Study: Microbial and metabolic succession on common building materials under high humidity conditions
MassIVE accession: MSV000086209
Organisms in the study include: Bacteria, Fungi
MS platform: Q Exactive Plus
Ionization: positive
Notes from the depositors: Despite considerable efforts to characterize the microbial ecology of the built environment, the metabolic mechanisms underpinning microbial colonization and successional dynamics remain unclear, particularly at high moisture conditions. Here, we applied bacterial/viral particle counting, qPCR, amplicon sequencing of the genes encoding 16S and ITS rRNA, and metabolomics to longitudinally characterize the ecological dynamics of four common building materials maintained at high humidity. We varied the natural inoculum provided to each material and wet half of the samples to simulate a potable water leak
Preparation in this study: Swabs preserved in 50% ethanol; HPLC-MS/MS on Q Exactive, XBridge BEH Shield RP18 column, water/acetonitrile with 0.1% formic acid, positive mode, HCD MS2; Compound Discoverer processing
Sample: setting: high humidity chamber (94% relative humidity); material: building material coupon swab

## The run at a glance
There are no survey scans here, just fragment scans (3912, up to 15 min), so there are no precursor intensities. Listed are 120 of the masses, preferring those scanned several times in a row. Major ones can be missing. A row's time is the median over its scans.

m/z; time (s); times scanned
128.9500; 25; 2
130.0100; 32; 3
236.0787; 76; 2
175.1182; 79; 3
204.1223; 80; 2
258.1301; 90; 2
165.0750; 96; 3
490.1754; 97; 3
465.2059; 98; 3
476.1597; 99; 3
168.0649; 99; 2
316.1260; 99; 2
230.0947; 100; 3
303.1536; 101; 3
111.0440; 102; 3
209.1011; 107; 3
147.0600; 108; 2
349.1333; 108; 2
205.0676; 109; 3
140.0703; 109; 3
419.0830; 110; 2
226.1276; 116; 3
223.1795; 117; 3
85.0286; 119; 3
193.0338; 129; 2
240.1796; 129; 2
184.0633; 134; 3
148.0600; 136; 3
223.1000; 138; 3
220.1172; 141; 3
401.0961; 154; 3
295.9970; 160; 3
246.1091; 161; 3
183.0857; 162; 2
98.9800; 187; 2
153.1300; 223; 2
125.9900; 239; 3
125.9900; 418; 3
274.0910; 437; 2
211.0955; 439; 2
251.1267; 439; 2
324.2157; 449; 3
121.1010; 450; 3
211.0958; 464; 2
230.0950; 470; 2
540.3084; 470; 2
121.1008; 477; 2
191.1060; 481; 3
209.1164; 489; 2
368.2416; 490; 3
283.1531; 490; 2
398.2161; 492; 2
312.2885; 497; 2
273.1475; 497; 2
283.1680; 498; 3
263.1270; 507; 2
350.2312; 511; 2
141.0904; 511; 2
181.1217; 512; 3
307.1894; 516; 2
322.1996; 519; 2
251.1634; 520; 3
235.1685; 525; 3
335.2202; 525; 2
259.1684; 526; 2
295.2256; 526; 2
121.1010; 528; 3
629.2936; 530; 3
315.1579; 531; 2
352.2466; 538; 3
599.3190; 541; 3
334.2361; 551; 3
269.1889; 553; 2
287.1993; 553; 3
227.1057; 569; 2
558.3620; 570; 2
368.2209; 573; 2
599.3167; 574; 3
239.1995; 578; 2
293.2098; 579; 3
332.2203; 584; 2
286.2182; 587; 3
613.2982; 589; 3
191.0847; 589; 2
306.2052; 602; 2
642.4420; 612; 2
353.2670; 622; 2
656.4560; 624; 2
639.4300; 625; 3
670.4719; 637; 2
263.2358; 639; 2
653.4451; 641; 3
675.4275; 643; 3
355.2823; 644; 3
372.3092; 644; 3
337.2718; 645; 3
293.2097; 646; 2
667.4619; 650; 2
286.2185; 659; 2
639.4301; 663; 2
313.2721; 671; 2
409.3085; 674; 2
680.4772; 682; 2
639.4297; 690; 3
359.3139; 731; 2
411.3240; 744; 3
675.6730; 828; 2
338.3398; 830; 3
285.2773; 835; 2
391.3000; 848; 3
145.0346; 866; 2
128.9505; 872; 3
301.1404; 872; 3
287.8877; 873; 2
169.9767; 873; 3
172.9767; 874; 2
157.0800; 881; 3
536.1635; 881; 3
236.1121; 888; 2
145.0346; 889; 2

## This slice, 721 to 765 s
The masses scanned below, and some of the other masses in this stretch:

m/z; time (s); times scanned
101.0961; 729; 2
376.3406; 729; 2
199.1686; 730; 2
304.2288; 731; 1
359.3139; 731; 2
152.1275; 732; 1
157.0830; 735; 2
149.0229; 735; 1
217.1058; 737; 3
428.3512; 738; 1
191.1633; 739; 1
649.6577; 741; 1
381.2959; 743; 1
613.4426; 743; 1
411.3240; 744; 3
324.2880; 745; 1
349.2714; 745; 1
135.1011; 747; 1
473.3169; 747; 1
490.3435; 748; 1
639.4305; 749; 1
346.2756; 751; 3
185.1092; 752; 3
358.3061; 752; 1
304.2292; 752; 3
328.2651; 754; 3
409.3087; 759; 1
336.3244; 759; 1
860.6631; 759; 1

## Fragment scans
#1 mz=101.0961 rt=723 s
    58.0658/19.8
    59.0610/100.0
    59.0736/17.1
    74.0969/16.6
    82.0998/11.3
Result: Low-mass fragments fit 59.0610 C2H7N2+, 58.0658 C3H8N+.

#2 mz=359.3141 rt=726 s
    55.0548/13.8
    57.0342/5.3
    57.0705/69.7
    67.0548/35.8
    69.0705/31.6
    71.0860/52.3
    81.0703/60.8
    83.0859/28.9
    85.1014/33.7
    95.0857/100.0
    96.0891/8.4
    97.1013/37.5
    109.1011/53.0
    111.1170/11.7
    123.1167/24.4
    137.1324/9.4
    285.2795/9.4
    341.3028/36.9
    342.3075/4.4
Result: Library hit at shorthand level: MG 18:0 | C21H42O4 | [M+H]+. Branching and the place of the chain on the backbone are not determined. Class: monoacylglycerol.
Assigned peaks:
  285.2795 C18H37O2+ loss of C3H6O2
  137.1324 C10H17+
  123.1167 C9H15+
  111.1170 C8H15+
  109.1011 C8H13+
  97.1013 C7H13+
  95.0857 C7H11+
  85.1014 C6H13+
  83.0859 C6H11+
  81.0703 C6H9+
  71.0860 C5H11+
  69.0705 C5H9+
  67.0548 C5H7+
  57.0705 C4H9+
  57.0342 C3H5O+
  55.0548 C4H7+

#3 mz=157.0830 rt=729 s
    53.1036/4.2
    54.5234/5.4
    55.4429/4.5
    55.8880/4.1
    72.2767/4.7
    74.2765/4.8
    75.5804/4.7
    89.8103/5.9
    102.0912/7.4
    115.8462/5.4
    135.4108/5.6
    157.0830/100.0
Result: Composition C6H14NaO3+; not identified further. This ion alone may not settle the call.

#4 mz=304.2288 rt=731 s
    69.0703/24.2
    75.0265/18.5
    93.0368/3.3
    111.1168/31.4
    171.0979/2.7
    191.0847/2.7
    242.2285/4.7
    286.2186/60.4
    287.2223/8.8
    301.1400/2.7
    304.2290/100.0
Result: Precursor loses H2O to 286.2186. Low-mass fragments fit 111.1168 C8H15+, 69.0703 C5H9+. Formula candidates: C16H34NO2S+, score 0.41.

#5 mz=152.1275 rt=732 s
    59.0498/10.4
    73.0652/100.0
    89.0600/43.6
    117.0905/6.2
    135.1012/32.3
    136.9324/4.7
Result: Likely 2-(2-Ethoxyethoxy)ethanol, CCOCCOCCO (C6H14O3, [M+NH4]+). (p = 0.81). Likely class: Organooxygen compounds.
Candidates for C6H14O3 [M+NH4]+, with the chance of each:
  0.81 2-(2-Ethoxyethoxy)ethanol, CCOCCOCCO
  0.19 other
Assigned peaks:
  135.1012 C6H15O3+ loss of NH3
  117.0905 C6H13O2+ loss of H2O + NH3
  89.0600 C4H9O2+
  73.0652 C4H9O+ (*CCOCC)
  59.0498 C3H7O+

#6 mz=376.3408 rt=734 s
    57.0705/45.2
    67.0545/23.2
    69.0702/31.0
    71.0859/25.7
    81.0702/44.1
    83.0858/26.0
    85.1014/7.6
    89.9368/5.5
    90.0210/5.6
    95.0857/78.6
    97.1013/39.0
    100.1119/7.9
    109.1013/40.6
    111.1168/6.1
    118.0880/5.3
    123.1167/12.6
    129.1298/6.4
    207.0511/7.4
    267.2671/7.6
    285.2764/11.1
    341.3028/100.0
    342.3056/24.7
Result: Comes out with scan 2, and the two masses fit one molecule, C21H42O4, as [M+H]+ there and [M+NH4]+ here. A weak lead: MG 18:0, C21H42O4, [M+NH4]+. (p = 0.52).
Assigned peaks:
  267.2671 C18H35O+
  123.1167 C9H15+
  111.1168 C8H15+
  109.1013 C8H13+
  97.1013 C7H13+
  95.0857 C7H11+
  85.1014 C6H13+
  83.0858 C6H11+
  81.0702 C6H9+
  71.0859 C5H11+
  69.0702 C5H9+
  67.0545 C5H7+
  57.0705 C4H9+

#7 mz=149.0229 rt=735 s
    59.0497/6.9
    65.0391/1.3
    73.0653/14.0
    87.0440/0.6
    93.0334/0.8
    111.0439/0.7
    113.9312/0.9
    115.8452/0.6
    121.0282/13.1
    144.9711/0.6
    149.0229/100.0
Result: Composition C8H5O3+; not identified further.

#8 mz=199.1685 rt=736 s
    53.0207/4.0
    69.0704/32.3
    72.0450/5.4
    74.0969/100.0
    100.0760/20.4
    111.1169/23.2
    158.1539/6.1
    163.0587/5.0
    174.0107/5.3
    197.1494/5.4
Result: Composition C12H23O2+; not identified further. A better scan would help confirm this. Much of the strong signal is not assigned to this ion.

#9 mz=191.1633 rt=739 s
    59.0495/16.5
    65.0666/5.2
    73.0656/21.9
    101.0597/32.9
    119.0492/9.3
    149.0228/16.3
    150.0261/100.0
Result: Tentative composition C10H23O3+. Much of the strong signal is not assigned to this ion.

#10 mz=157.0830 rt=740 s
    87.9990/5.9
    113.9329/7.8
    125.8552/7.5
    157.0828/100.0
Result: Composition C6H14NaO3+; not identified further. This ion alone may not settle the call.

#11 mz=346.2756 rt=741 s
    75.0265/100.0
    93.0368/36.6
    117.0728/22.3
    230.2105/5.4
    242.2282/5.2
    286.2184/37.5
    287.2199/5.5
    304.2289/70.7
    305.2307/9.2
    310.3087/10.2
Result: Precursor loses C3H6 to 304.2289. Formula candidates: C19H40NO2S+, score 0.24.

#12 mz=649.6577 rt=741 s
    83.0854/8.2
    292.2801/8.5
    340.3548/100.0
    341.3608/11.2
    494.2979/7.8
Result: Tentative composition C42H85N2O2+.

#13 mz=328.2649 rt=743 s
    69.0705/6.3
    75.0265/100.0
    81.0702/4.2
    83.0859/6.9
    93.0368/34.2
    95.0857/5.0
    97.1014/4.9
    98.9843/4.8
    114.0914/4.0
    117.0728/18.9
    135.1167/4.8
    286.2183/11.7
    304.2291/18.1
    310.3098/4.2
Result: Precursor loses C3H6 to 286.2183. Low-mass fragments fit 83.0859 C6H11+, 69.0705 C5H9+. Formula candidates: C19H38NOS+, score 0.27.

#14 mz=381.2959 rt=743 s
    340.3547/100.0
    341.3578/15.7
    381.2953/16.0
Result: Composition C21H42NaO4+; not identified further. This ion alone may not settle the call. Much of the strong signal is not assigned to this ion.

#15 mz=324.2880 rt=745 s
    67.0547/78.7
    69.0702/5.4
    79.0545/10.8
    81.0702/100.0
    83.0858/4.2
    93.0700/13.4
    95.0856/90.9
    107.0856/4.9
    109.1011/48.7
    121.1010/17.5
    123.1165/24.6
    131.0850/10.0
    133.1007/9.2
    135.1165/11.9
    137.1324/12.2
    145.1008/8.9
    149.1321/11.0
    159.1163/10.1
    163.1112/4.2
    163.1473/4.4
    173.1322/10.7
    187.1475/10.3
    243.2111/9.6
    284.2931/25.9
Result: Ion C20H38NO2+, likely [M+NH4]+ of C20H34O2; structure open. (p = 0.92). Likely class: Fatty Acyls.
Assigned peaks:
  243.2111 C18H27+
  173.1322 C13H17+
  163.1473 C12H19+ loss of C8H19NO2
  163.1112 C11H15O+
  159.1163 C12H15+
  149.1321 C11H17+ loss of C9H21NO2
  145.1008 C11H13+
  137.1324 C10H17+ loss of C10H21NO2
  135.1165 C10H15+ loss of C10H23NO2
  133.1007 C10H13+
  131.0850 C10H11+
  123.1165 C9H15+
  121.1010 C9H13+
  109.1011 C8H13+
  107.0856 C8H11+
  95.0856 C7H11+
  93.0700 C7H9+
  83.0858 C6H11+
  81.0702 C6H9+
  79.0545 C6H7+
  69.0702 C5H9+
  67.0547 C5H7+

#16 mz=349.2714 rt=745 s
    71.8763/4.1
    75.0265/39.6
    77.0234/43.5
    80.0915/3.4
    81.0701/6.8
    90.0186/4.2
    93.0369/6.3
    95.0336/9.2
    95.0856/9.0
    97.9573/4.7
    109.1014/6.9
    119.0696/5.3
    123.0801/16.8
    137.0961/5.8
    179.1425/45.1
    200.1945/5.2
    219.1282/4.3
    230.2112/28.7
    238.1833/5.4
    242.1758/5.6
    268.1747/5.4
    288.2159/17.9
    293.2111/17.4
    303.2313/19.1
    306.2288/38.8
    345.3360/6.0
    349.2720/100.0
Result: Precursor loses C2H6O to 303.2313, C4H8 to 293.2111. Low-mass fragments fit 137.0961 C9H13O+, 119.0696 C5H11O3+, 109.1014 C8H13+, 95.0856 C7H11+, 81.0701 C6H9+, 77.0234 C2H5O3+.

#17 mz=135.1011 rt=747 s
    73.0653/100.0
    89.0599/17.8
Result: Likely 2-(2-Ethoxyethoxy)ethanol, CCOCCOCCO (C6H14O3, [M+H]+). (p = 0.80). Likely class: Organooxygen compounds.
Candidates for C6H14O3 [M+H]+, with the chance of each:
  0.80 2-(2-Ethoxyethoxy)ethanol, CCOCCOCCO
  0.20 other
Assigned peaks:
  89.0599 C4H9O2+ loss of C2H6O
  73.0653 C4H9O+ (*CCOCC)

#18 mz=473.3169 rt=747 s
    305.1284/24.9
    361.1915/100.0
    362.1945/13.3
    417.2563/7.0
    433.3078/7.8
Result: Ion C29H46O3P+, likely [M+H]+ of C29H45O3P; structure open. (p = 0.75). Likely class: Benzene and substituted derivatives.
Assigned peaks:
  417.2563 C25H38O3P+ loss of C4H8
  361.1915 C21H30O3P+ loss of C8H16
  305.1284 C17H22O3P+ loss of C12H24

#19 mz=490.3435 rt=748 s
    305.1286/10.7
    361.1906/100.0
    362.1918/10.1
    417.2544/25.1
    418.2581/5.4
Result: Elutes with scan 18, and together they fit one molecule, C29H45O3P, as [M+H]+ there and [M+NH4]+ here. That would make the ion C29H49NO3P+.

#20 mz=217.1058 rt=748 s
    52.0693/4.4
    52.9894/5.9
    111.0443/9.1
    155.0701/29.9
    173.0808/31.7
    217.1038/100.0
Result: Formula candidates: C10H17O5+, score 0.62. The first would be C10H16O5 as [M+H]+. Under C10H17O5+: assigned ions: 173.0808 C8H13O4+, 155.0701 C8H11O3+, 111.0443 C6H7O2+.

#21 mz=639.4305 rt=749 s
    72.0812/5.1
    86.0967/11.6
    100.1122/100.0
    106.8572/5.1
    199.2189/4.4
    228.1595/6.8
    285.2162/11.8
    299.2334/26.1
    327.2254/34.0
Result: Low-mass fragments fit 100.1122 C6H14N+, 86.0967 C5H12N+, 72.0812 C4H10N+.

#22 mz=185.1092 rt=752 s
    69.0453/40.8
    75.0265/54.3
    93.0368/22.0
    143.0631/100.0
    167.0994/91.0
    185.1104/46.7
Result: Precursor loses H2O to 167.0994, C3H6 to 143.0631.

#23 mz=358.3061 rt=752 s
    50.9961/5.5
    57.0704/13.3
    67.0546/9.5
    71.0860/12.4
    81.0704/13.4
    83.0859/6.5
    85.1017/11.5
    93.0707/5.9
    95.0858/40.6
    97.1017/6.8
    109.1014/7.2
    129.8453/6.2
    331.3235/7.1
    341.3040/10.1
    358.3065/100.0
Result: Tentative composition C22H41NNaO+. This ion alone may not settle the call. (p = 0.65).
Assigned peaks:
  358.3065 precursor
  109.1014 C8H13+
  97.1017 C7H13+
  95.0858 C7H11+
  93.0707 C7H9+
  85.1017 C6H13+
  83.0859 C6H11+
  81.0704 C6H9+
  71.0860 C5H11+
  67.0546 C5H7+
  57.0704 C4H9+

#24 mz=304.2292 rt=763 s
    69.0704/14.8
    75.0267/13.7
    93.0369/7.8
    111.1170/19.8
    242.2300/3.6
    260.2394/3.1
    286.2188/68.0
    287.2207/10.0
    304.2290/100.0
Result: Precursor loses H2O to 286.2188. Formula candidates: C16H34NO2S+, score 0.52. The first would be C16H33NO2S as [M+H]+. Under C16H34NO2S+: fragments: 286.2188 C16H32NOS+, 260.2394 C15H34NS+, 111.1170 C8H15+, 93.0369 C3H9OS+, 75.0267 C3H7S+, 69.0704 C5H9+.

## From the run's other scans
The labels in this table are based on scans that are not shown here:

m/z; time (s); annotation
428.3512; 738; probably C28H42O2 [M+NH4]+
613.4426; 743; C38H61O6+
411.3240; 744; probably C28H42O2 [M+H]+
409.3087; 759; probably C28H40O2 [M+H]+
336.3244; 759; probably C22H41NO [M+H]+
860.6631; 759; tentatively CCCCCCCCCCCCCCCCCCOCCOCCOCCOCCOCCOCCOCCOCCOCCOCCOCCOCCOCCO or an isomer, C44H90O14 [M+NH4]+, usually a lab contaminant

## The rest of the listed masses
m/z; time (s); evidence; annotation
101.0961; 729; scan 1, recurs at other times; not assigned (perhaps background, or a peak's tail)
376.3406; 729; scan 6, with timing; probably [M+NH4]+ of the molecule that gives 359.3139 (putatively MG 18:0)
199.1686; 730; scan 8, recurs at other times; probably C12H23O2+ (the spectrum may be mixed) (perhaps background, or a peak's tail)
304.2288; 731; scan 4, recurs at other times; not assigned (perhaps background, or a peak's tail)
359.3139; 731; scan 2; putatively MG 18:0, C21H42O4 [M+H]+
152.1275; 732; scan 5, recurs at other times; likely 2-(2-Ethoxyethoxy)ethanol, C6H14O3 [M+NH4]+, usually a lab contaminant (perhaps background, or a peak's tail)
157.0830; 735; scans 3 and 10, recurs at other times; probably C6H14NaO3+ (perhaps background, or a peak's tail)
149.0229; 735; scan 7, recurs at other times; probably C8H5O3+ (perhaps background, or a peak's tail)
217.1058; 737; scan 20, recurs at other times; not assigned (perhaps background, or a peak's tail)
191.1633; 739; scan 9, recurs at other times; tentatively C10H23O3+ (the spectrum may be mixed) (perhaps background, or a peak's tail)
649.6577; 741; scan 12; tentatively C42H85N2O2+
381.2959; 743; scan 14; probably C21H42NaO4+ (the spectrum may be mixed)
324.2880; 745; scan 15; probably C20H34O2 [M+NH4]+
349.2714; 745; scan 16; not assigned
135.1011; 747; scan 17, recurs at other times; likely 2-(2-Ethoxyethoxy)ethanol, C6H14O3 [M+H]+, usually a lab contaminant (perhaps background, or a peak's tail)
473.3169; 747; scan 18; probably C29H45O3P [M+H]+
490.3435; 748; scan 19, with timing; probably [M+NH4]+ of the molecule that gives 473.3169 (C29H45O3P)
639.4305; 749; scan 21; not assigned
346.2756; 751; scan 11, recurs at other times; not assigned (perhaps background, or a peak's tail)
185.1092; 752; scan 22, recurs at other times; not assigned (perhaps background, or a peak's tail)
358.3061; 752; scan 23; tentatively C22H41NNaO+
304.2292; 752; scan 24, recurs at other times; not assigned (perhaps background, or a peak's tail)
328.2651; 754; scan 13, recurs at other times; not assigned (perhaps background, or a peak's tail)

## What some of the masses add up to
- At 731 s, 2 masses probably come from one molecule, putatively MG 18:0 (C21H42O4): 359.3139 [M+H]+ and 376.3406 [M+NH4]+.
- At 747 s, 2 masses probably come from one molecule, C29H45O3P: 473.3169 [M+H]+ and 490.3435 [M+NH4]+.